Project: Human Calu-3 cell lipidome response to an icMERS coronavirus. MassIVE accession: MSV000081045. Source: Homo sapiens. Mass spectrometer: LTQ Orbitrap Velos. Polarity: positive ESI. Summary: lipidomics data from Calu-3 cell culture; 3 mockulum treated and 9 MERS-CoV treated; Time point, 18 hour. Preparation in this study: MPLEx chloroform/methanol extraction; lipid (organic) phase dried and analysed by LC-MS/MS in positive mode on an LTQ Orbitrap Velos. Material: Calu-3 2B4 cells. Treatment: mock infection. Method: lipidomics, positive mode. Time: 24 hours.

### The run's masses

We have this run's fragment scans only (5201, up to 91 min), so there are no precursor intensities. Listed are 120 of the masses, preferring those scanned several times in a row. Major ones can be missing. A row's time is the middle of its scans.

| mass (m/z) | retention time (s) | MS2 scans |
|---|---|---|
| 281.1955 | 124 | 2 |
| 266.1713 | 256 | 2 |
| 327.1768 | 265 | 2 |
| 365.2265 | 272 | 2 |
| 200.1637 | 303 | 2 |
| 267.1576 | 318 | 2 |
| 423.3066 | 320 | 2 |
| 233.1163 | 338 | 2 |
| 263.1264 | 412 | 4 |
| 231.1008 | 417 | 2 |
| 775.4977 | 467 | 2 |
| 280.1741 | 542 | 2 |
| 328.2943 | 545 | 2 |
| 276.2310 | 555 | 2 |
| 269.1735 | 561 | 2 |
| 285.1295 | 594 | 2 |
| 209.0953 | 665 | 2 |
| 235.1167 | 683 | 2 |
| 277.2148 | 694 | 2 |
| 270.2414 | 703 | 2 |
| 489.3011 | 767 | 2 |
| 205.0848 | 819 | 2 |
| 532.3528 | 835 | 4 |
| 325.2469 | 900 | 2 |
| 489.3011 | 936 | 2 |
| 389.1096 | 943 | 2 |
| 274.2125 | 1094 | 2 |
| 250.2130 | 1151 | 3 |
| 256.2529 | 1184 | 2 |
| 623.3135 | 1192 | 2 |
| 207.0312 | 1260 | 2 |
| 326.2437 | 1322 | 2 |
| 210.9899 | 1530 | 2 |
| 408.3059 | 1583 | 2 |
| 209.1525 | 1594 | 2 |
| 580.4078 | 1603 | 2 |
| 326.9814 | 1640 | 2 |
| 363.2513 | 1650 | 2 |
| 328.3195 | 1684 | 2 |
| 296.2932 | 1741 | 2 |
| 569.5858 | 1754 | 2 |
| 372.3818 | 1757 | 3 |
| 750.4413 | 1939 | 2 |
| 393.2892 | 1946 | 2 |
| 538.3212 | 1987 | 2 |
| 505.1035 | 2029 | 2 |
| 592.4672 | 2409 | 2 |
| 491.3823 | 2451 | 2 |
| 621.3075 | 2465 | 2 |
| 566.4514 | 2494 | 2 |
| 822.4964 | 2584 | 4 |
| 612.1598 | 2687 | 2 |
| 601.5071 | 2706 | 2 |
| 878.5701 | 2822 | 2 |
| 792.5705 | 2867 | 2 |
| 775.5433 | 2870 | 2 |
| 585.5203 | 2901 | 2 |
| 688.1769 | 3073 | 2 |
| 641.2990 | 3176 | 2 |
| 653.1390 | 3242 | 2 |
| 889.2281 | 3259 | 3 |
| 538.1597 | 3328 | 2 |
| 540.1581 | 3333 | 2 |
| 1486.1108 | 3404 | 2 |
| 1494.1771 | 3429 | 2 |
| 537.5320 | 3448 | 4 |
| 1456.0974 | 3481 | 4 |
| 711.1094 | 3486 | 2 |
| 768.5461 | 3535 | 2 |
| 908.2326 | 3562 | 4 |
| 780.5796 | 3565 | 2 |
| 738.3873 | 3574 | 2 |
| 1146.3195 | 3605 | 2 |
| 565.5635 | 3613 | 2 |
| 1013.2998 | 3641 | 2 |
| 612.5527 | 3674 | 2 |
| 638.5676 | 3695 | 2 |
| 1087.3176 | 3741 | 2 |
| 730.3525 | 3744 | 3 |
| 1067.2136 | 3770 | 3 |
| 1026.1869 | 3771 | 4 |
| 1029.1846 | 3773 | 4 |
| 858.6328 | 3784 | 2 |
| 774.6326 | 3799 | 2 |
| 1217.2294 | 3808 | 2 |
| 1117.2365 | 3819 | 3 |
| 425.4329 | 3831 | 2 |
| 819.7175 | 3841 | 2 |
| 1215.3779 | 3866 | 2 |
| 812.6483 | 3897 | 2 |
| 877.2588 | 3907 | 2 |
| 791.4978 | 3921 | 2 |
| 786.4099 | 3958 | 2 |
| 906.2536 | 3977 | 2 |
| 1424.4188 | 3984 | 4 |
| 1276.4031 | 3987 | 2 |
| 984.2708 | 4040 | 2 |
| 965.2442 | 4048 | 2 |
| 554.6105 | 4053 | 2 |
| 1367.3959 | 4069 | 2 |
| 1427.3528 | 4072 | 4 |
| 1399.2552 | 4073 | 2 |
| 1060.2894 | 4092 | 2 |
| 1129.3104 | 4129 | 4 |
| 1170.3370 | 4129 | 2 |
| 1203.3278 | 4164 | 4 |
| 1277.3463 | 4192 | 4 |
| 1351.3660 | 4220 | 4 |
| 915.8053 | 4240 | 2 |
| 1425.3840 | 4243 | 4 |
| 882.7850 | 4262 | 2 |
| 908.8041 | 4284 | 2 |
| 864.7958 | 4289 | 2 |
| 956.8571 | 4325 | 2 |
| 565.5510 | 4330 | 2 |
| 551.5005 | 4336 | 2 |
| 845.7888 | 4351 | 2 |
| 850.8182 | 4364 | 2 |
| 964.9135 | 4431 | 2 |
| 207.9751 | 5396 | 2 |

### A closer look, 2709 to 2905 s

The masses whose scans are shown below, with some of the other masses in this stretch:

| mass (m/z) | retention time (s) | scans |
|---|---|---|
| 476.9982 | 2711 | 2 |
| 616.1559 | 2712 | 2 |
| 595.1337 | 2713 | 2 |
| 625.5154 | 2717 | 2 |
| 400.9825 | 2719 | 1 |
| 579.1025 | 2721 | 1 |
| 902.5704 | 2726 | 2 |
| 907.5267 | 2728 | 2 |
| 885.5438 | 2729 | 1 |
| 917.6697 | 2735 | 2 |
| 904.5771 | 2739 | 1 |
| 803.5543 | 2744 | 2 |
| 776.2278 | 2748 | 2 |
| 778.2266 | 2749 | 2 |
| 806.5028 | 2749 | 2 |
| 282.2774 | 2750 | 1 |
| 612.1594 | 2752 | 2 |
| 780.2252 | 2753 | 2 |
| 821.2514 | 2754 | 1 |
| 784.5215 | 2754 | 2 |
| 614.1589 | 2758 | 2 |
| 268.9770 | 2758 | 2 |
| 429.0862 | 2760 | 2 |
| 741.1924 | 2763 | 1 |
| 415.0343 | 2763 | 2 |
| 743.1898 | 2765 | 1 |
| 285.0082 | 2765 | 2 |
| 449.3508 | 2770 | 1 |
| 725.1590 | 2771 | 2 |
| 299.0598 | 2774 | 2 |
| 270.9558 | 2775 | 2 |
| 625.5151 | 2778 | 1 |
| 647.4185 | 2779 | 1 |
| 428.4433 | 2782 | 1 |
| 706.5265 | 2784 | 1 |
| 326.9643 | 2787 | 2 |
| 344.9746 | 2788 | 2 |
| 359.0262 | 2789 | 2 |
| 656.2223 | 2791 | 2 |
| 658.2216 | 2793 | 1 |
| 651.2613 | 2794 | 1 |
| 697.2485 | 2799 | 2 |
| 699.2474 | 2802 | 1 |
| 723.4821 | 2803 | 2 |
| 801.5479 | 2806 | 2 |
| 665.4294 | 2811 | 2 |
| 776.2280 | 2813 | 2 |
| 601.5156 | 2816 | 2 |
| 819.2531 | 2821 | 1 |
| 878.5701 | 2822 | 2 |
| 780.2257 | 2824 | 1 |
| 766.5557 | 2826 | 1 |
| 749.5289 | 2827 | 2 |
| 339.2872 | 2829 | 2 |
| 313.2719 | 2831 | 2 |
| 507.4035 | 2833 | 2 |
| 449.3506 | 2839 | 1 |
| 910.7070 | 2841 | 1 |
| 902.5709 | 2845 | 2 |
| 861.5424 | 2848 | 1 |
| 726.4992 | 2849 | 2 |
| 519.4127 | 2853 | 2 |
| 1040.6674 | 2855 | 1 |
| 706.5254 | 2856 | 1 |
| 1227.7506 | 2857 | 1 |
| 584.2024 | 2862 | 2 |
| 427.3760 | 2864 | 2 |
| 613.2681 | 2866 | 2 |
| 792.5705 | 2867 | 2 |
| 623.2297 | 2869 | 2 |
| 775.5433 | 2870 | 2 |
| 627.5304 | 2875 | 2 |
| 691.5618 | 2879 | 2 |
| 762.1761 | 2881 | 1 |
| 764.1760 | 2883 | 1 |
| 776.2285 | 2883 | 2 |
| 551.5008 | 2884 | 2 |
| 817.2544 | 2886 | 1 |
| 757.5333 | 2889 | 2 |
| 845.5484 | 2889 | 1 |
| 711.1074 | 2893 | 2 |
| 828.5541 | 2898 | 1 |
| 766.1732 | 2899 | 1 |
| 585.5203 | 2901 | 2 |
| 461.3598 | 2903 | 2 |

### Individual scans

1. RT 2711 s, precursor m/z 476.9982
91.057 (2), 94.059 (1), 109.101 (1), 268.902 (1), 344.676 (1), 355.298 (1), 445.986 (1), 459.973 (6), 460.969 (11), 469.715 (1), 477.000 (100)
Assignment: Likely inorganic or metal-containing ion.

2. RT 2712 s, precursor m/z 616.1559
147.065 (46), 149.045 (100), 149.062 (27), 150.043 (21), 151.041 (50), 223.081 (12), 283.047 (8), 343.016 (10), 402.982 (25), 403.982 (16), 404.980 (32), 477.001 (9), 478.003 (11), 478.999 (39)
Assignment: Likely siloxane background ion.

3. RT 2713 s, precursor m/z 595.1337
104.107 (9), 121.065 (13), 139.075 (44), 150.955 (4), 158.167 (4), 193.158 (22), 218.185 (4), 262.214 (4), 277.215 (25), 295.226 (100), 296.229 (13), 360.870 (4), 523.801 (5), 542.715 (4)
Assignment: Small ions: 121.065 C8H9O+, 104.107 C5H14NO+.

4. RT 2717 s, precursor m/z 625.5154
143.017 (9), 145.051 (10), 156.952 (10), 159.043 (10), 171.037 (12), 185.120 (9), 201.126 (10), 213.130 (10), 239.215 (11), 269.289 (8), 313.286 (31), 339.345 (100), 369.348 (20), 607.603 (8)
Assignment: Composition C41H69O4+; not identified further. A better scan would help confirm this. Some main peaks are unassigned, so the spectrum may be mixed.

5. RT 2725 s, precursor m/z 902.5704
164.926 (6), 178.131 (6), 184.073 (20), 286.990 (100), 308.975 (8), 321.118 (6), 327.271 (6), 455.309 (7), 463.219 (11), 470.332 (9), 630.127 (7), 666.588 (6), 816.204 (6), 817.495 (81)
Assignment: Composition C47H85NO13P+; not identified further. Class: Glycerophospholipids. This ion alone may not settle the call.
Assigned peaks: 184.073 C5H15NO4P+; 321.118 C13H21O9+; 470.332 C22H48NO9+

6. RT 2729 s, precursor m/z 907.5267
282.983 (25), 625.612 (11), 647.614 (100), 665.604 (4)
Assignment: Probably PI 38:5, C47H81O13P, as [M+Na]+. This ion alone may not settle the call.

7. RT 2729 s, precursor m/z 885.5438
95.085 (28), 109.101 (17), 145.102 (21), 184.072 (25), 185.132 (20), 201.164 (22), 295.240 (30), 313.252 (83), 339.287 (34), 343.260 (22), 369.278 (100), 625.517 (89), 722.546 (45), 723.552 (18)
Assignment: Elutes with scan 6, and together they fit one molecule, C47H81O13P, as [M+Na]+ there and [M+H]+ here. Probably PI 38:5, C47H81O13P, as [M+H]+.
Assigned peaks: 95.085 C7H11+; 109.101 C8H13+; 145.102 C11H13+; 185.132 C14H17+; 201.164 C15H21+; 313.252 C22H33O+; 369.278 C25H37O2+

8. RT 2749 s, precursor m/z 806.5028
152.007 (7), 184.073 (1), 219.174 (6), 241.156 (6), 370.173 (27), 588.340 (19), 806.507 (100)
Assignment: [M+Na]+ of C48H69N3O6; a weak lead is CC(C)Cc1cc(Cn2c(=O)n(Cc3cc(CC(C)C)c(O)c(C(C)(C)C)c3)c(=O)n(Cc3cc(CC(C)C)c(O)c(C(C)(C)C)c3)c2=O)cc(C(C)(C)C)c1O or something close to it. Class: Benzene and substituted derivatives.
Assigned peaks: 152.007 C3H3N3NaO3+; 219.174 C15H23O+; 241.156 C15H22NaO+; 370.173 C18H25N3NaO4+; 806.507 C48H69N3NaO6+ precursor

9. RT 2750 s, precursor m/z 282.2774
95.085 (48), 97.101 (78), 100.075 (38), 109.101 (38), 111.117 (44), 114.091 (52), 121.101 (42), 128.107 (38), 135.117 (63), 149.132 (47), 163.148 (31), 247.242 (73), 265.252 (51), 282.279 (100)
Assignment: Lipid FA 18:1 amide (C18H35NO, [M+H]+), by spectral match. Class: fatty acid amide.
Assigned peaks: 95.085 C7H11+; 97.101 C7H13+; 100.075 C5H10NO+; 109.101 C8H13+; 111.117 C8H15+; 114.091 C6H12NO+; 121.101 C9H13+; 128.107 C7H14NO+; 135.117 C10H15+; 149.132 C11H17+; 247.242 C18H31+ loss of H2O + NH3; 265.252 C18H33O+ loss of NH3; 282.279 C18H36NO+ precursor

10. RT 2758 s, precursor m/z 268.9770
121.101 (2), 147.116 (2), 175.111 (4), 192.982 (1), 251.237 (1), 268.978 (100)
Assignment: Unknown.

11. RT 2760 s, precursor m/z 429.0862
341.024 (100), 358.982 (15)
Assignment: Likely siloxane background ion. A better scan would help confirm this.

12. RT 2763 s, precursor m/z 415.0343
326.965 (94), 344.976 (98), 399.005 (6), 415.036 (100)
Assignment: Likely inorganic or metal-containing ion.

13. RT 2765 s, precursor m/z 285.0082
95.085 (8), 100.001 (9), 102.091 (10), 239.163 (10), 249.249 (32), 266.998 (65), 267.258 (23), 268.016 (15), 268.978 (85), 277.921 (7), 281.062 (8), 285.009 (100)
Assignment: Likely siloxane background ion.

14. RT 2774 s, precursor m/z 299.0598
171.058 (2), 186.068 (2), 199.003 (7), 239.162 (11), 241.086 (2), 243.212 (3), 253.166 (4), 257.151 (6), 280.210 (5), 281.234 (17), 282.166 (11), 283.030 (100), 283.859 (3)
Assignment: Best ion formula, uncertain: C13H16ClN2O2S+.
Assigned peaks: 283.030 C12H12ClN2O2S+ loss of CH4

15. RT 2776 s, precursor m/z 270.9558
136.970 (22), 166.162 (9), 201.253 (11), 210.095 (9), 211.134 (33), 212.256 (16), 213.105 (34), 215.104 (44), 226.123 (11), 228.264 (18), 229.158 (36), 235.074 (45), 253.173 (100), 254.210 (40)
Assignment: No annotation.

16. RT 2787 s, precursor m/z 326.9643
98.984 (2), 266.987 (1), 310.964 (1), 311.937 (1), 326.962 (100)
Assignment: Likely inorganic or metal-containing ion.

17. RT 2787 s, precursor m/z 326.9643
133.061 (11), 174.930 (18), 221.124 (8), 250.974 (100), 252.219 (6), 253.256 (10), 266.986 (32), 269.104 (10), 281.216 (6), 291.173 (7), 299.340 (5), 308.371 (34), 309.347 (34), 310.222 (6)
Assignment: Likely inorganic or metal-containing ion. A better scan would help confirm this.

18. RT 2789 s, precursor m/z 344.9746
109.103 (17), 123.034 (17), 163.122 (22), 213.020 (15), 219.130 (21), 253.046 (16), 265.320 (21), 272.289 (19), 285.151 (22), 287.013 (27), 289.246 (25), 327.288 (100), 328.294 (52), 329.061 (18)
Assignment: Not annotated.

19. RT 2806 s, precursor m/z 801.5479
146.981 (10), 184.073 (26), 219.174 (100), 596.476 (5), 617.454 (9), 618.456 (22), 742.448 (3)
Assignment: Tentatively Irganox 3114, CC(C)(C)c1cc(Cn2c(=O)n(Cc3cc(C(C)(C)C)c(O)c(C(C)(C)C)c3)c(=O)n(Cc3cc(C(C)(C)C)c(O)c(C(C)(C)C)c3)c2=O)cc(C(C)(C)C)c1O (C48H69N3O6, [M+NH4]+). This ion alone may not settle the call.
Assigned peaks: 219.174 C15H23O+; 596.476 C37H62N3O3+; 618.456 C43H58N2O+•

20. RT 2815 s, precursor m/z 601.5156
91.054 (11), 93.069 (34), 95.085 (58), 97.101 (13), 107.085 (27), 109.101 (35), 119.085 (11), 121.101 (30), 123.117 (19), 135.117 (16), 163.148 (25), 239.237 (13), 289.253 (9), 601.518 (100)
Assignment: Likely formula C39H70O5 ([M+H-H2O]+, ion C39H69O4+). Class: Glycerolipids.
Assigned peaks: 91.054 C7H7+; 93.069 C7H9+; 95.085 C7H11+; 97.101 C7H13+; 107.085 C8H11+; 109.101 C8H13+; 119.085 C9H11+; 121.101 C9H13+; 123.117 C9H15+; 135.117 C10H15+; 163.148 C12H19+; 239.237 C16H31O+; 289.253 C20H33O+; 601.518 C39H69O4+ precursor

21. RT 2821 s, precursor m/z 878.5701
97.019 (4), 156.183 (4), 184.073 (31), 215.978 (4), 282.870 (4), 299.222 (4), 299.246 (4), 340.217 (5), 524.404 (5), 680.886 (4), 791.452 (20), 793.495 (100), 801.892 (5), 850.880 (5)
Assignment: Best ion formula, uncertain: C45H85NO13P+. This ion alone may not settle the call.

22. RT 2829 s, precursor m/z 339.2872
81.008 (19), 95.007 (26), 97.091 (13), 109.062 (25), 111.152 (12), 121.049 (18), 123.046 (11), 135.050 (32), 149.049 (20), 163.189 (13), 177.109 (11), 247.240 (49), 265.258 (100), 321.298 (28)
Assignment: Composition C21H39O3+; not identified further. A better scan would help confirm this. Some main peaks are unassigned, so the spectrum may be mixed.

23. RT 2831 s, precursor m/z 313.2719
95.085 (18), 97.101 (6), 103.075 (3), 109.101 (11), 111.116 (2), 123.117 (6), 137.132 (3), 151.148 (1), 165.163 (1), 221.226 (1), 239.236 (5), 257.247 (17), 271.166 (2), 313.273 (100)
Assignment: Composition C19H37O3+; not identified further. Class: Glycerolipids.
Assigned peaks: 95.085 C7H11+; 97.101 C7H13+; 103.075 C5H11O2+; 109.101 C8H13+; 111.116 C8H15+; 123.117 C9H15+; 137.132 C10H17+; 151.148 C11H19+; 165.163 C12H21+; 221.226 C16H29+ loss of C3H8O3; 239.236 C16H31O+ loss of C3H6O2; 257.247 C16H33O2+ loss of C3H4O; 313.273 C19H37O3+ precursor

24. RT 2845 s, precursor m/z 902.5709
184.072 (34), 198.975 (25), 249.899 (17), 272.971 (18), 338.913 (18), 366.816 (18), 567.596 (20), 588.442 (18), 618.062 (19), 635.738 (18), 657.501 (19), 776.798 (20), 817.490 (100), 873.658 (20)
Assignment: Best ion formula, uncertain: C47H85NO13P+.

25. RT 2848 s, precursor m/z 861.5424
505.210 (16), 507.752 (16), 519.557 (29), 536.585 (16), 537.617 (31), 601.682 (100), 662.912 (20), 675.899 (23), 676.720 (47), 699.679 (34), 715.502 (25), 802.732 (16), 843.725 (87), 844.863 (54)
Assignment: Best ion formula, uncertain: C45H82O13P+. This ion alone may not settle the call. Some main peaks are unassigned, so the spectrum may be mixed.

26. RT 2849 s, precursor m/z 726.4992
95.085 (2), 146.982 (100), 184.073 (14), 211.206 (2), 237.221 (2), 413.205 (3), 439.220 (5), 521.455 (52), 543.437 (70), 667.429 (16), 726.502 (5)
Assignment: Likely formula C38H74NO8P ([M+Na]+, ion C38H74NNaO8P+). Class: Glycerophospholipids.
Assigned peaks: 146.982 C2H5NaO4P+; 439.220 C21H37NaO6P+; 543.437 C33H60NaO4+; 667.429 C35H65NaO8P+ loss of C3H9N; 726.502 C38H74NNaO8P+ precursor

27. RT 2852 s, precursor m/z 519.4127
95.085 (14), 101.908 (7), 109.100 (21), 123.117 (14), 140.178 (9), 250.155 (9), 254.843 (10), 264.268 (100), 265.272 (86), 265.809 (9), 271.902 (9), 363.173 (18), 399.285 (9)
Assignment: Best ion formula, uncertain: C31H55N2O4+. A better scan would help confirm this.
Assigned peaks: 95.085 C7H11+; 109.100 C8H13+; 123.117 C9H15+; 264.268 C18H34N+

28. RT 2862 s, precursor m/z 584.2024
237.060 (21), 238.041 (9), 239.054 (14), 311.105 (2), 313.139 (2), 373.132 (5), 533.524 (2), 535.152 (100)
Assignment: Tentative formulas, best first: C29H34N3O8S+, score 0.13.

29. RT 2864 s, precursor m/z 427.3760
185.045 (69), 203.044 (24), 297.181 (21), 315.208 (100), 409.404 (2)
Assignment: Composition C26H51O4+; not identified further. A better scan would help confirm this. Some main peaks are unassigned, so the spectrum may be mixed.

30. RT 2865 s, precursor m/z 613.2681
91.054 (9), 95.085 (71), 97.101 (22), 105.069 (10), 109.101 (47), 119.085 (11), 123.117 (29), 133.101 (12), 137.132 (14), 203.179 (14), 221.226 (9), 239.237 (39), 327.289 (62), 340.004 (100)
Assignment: Small ions: 137.132 C10H17+, 133.101 C10H13+, 123.117 C9H15+, 119.085 C9H11+, 109.101 C8H13+, 105.069 C8H9+, 97.101 C7H13+, 95.085 C7H11+, 91.054 C7H7+. Tentative formulas, best first: C27H41N4O12+, score 0.10.

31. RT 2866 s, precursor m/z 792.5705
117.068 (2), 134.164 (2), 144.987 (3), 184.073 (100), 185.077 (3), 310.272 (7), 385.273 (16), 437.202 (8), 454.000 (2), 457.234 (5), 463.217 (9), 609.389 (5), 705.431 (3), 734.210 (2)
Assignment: Best ion formula, uncertain: C42H83NO10P+. A better scan would help confirm this.
Assigned peaks: 184.073 C5H15NO4P+; 310.272 C19H36NO2+

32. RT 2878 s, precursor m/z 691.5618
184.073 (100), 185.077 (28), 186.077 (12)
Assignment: Likely inorganic or metal-containing ion. A better scan would help confirm this.

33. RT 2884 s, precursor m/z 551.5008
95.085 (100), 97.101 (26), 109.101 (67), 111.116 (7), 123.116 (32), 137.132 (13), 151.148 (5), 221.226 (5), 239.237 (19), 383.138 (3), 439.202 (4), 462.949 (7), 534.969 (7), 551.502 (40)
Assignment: Composition C35H67O4+; not identified further. Class: Glycerolipids.
Assigned peaks: 95.085 C7H11+; 97.101 C7H13+; 109.101 C8H13+; 111.116 C8H15+; 123.116 C9H15+; 137.132 C10H17+; 151.148 C11H19+; 221.226 C16H29+; 239.237 C16H31O+; 551.502 C35H67O4+ precursor

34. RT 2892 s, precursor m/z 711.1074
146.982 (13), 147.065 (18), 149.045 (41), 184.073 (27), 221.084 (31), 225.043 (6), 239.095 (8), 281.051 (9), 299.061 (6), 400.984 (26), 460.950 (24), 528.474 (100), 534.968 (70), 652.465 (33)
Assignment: Likely siloxane background ion.

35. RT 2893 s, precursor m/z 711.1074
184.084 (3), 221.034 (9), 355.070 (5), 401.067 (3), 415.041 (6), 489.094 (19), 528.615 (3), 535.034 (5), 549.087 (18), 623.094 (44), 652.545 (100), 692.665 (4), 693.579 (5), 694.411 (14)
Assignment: Likely siloxane background ion. A better scan would help confirm this.

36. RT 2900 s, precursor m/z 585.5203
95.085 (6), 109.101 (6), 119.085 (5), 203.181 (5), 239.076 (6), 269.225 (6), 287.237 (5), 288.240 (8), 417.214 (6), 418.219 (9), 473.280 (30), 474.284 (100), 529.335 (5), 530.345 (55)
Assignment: Best ion formula, uncertain: C39H69O3+. This ion alone may not settle the call. Some main peaks are unassigned, so the spectrum may be mixed.

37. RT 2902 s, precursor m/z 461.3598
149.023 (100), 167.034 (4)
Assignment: Likely formula C29H48O4 ([M+H]+, ion C29H49O4+). Class: Benzene and substituted derivatives.
Assigned peaks: 149.023 C8H5O3+; 167.034 C8H7O4+
Possible structures for C29H48O4 [M+H]+ (probability): 1-O-decyl 2-O-undecyl benzene-1,2-dicarboxylate, CCCCCCCCCCCOC(=O)c1ccccc1C(=O)OCCCCCCCCCC: 0.25; CCCCCCCCCCCCCCOC(=O)c1ccccc1C(=O)OC(C(C)C)C(C)C: 0.04; 2-O-heptan-2-yl 1-O-tetradecyl benzene-1,2-dicarboxylate, CCCCCCCCCCCCCCOC(=O)c1ccccc1C(=O)OC(C)CCCCC: 0.03; 1-O-decyl 2-O-(9-methyldecyl) benzene-1,2-dicarboxylate, CCCCCCCCCCOC(=O)c1ccccc1C(=O)OCCCCCCCCC(C)C: 0.03; not listed: 0.65

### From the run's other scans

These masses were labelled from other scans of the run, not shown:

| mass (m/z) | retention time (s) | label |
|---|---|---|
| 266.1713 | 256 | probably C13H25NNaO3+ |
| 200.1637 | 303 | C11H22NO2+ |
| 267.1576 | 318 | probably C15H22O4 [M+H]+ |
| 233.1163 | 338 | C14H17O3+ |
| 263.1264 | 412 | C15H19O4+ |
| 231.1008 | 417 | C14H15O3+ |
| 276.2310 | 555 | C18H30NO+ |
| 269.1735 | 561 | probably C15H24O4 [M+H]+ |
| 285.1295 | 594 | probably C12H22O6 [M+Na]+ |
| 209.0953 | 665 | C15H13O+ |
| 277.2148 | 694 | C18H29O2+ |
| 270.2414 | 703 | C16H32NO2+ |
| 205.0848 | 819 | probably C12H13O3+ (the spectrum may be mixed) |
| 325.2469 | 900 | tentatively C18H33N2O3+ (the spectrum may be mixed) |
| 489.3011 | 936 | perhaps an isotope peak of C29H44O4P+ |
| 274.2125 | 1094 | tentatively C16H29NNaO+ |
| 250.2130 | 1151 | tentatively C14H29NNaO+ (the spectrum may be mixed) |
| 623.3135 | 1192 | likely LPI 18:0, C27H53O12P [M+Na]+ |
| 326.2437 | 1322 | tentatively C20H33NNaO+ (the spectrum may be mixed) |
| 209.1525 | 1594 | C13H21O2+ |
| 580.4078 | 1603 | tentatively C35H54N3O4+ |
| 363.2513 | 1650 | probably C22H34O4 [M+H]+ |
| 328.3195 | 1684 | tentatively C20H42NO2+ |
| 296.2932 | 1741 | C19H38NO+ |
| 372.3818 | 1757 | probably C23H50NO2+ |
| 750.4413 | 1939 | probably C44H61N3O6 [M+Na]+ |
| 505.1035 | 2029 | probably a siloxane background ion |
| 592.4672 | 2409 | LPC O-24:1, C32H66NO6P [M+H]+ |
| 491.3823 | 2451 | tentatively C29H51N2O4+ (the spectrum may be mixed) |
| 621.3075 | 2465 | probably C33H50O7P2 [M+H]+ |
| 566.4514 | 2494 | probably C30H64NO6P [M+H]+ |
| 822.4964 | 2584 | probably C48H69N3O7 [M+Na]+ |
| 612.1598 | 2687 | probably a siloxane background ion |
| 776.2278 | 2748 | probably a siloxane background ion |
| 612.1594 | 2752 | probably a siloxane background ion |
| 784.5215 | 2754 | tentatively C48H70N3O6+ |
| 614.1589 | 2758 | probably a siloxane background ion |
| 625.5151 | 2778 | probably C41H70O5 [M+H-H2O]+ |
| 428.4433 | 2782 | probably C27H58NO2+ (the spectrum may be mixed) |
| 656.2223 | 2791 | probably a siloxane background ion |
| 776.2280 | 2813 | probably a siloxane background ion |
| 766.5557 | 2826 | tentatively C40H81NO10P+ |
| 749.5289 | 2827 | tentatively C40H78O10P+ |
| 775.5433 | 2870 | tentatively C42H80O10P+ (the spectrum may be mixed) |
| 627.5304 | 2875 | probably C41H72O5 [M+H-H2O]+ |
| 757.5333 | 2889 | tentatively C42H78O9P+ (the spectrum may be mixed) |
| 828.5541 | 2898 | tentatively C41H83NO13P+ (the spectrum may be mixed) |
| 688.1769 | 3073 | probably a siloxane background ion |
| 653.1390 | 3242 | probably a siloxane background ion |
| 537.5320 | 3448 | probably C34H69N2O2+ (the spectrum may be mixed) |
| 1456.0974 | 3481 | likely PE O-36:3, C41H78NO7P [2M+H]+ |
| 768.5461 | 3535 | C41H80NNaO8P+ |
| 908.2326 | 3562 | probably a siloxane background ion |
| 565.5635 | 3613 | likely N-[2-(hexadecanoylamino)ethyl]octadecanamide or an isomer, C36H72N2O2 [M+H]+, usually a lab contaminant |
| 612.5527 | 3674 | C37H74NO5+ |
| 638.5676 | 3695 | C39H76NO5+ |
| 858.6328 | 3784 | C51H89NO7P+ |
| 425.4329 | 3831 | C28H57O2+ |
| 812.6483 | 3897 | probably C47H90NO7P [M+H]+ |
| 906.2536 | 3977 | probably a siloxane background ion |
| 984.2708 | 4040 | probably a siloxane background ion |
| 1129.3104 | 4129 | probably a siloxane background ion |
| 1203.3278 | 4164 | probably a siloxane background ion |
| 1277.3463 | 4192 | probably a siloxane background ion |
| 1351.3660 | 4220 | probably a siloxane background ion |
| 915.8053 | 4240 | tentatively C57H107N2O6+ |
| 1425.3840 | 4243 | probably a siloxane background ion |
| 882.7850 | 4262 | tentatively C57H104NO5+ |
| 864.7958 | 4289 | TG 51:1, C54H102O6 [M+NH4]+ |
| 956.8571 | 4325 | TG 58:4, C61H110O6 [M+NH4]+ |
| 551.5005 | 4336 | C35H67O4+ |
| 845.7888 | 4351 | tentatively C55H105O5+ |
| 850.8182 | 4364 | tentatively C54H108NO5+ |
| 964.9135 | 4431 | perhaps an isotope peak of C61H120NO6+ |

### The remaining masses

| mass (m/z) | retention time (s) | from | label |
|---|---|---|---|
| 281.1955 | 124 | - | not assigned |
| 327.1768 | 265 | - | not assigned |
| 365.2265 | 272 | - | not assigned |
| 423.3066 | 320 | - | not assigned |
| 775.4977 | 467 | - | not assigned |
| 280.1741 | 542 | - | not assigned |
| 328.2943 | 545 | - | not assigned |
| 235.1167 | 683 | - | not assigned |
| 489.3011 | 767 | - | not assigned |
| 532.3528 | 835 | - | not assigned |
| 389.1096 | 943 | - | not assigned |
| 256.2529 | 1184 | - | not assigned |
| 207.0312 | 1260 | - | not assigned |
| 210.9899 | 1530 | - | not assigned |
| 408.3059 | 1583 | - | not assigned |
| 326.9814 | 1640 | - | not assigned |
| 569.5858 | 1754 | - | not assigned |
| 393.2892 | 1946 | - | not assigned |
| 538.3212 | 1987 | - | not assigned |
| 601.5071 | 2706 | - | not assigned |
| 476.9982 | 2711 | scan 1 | probably an inorganic or metal-containing ion |
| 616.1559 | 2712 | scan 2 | probably a siloxane background ion |
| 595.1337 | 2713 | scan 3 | not assigned |
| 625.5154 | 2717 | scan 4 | probably C41H69O4+ (the spectrum may be mixed) |
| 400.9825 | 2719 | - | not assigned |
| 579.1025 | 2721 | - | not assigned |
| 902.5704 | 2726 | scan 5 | probably C47H85NO13P+ |
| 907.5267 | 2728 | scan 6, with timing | probably [M+Na]+ of the molecule that gives 885.5438 (likely PI 38:5) |
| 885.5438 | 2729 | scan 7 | likely PI 38:5, C47H81O13P [M+H]+ |
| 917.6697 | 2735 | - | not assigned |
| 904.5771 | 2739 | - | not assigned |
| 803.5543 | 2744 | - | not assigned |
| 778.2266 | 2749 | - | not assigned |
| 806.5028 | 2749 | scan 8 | tentatively CC(C)Cc1cc(Cn2c(=O)n(Cc3cc(CC(C)C)c(O)c(C(C)(C)C)c3)c(=O)n(Cc3cc(CC(C)C)c(O)c(C(C)(C)C)c3)c2=O)cc(C(C)(C)C)c1O or an isomer, C48H69N3O6 [M+Na]+, usually a lab contaminant |
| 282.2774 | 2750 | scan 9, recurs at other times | putatively FA 18:1 amide, C18H35NO [M+H]+, usually a lab contaminant (perhaps background, or a peak's tail) |
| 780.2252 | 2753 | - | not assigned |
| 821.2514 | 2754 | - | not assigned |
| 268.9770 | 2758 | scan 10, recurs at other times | not assigned (perhaps background, or a peak's tail) |
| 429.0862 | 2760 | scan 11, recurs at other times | probably a siloxane background ion (perhaps background, or a peak's tail) |
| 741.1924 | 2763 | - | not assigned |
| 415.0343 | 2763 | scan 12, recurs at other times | probably an inorganic or metal-containing ion (perhaps background, or a peak's tail) |
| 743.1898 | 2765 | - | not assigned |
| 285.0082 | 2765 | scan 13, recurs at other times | probably a siloxane background ion (perhaps background, or a peak's tail) |
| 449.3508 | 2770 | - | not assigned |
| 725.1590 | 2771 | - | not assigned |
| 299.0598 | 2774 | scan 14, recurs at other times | tentatively C13H16ClN2O2S+ (perhaps background, or a peak's tail) |
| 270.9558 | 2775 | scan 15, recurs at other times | not assigned (perhaps background, or a peak's tail) |
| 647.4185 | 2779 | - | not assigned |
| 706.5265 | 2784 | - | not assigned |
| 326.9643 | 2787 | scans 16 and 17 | probably an inorganic or metal-containing ion |
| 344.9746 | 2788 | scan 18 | not assigned |
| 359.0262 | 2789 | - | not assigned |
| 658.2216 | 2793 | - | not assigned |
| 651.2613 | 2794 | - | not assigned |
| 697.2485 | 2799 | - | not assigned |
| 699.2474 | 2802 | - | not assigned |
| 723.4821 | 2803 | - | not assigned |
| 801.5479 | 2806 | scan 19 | tentatively Irganox 3114, C48H69N3O6 [M+NH4]+, usually a lab contaminant |
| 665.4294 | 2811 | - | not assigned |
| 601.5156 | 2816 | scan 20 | probably C39H70O5 [M+H-H2O]+ |
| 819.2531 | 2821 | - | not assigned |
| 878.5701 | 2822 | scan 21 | tentatively C45H85NO13P+ |
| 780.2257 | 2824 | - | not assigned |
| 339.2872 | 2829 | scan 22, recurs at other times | probably C21H39O3+ (the spectrum may be mixed) (perhaps background, or a peak's tail) |
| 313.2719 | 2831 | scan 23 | C19H37O3+ |
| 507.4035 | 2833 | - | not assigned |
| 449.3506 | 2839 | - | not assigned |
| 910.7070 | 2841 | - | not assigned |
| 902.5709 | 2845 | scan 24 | tentatively C47H85NO13P+ |
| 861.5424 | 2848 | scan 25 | tentatively C45H82O13P+ (the spectrum may be mixed) |
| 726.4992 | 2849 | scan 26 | probably C38H74NO8P [M+Na]+ |
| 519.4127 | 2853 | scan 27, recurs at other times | tentatively C31H55N2O4+ (perhaps background, or a peak's tail) |
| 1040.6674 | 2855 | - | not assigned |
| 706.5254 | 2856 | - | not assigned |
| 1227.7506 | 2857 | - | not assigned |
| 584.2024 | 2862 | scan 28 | not assigned |
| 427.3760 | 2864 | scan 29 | probably C26H51O4+ (the spectrum may be mixed) |
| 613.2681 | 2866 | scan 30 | not assigned |
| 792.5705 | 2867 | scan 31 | tentatively C42H83NO10P+ |
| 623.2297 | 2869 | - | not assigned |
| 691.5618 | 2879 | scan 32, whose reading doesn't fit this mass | not assigned |
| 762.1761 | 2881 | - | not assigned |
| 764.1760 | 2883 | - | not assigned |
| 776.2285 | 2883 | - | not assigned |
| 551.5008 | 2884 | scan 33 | C35H67O4+ |
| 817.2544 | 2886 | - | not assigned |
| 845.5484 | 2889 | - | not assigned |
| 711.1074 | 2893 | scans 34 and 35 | probably a siloxane background ion |
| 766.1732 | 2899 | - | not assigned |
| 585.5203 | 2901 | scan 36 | tentatively C39H69O3+ (the spectrum may be mixed) |
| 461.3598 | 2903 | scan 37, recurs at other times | probably C29H48O4 [M+H]+ (perhaps background, or a peak's tail) |
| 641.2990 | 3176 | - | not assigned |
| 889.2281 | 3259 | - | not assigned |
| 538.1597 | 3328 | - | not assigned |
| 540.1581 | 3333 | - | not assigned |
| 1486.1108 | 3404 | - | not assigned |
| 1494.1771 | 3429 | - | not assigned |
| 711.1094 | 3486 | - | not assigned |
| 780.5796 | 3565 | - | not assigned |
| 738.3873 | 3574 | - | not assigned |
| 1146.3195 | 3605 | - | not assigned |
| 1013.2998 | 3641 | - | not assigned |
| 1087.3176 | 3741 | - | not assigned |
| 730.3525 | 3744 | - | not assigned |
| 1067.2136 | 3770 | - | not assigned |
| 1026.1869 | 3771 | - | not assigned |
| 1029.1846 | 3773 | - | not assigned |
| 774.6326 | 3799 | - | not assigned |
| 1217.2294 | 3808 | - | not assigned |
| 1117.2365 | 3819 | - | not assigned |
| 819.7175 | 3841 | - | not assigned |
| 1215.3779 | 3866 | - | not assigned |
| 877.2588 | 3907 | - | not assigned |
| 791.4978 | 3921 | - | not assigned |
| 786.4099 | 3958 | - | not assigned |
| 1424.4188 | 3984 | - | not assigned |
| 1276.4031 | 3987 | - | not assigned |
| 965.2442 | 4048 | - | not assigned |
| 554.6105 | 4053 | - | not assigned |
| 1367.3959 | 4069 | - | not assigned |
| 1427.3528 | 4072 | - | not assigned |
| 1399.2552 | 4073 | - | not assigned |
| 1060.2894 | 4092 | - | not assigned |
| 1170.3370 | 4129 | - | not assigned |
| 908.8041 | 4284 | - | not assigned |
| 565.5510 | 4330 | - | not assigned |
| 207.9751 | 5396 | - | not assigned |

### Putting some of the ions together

- At 2729 s, 2 masses probably come from one molecule, likely PI 38:5 (C47H81O13P): 885.5438 [M+H]+ and 907.5267 [M+Na]+.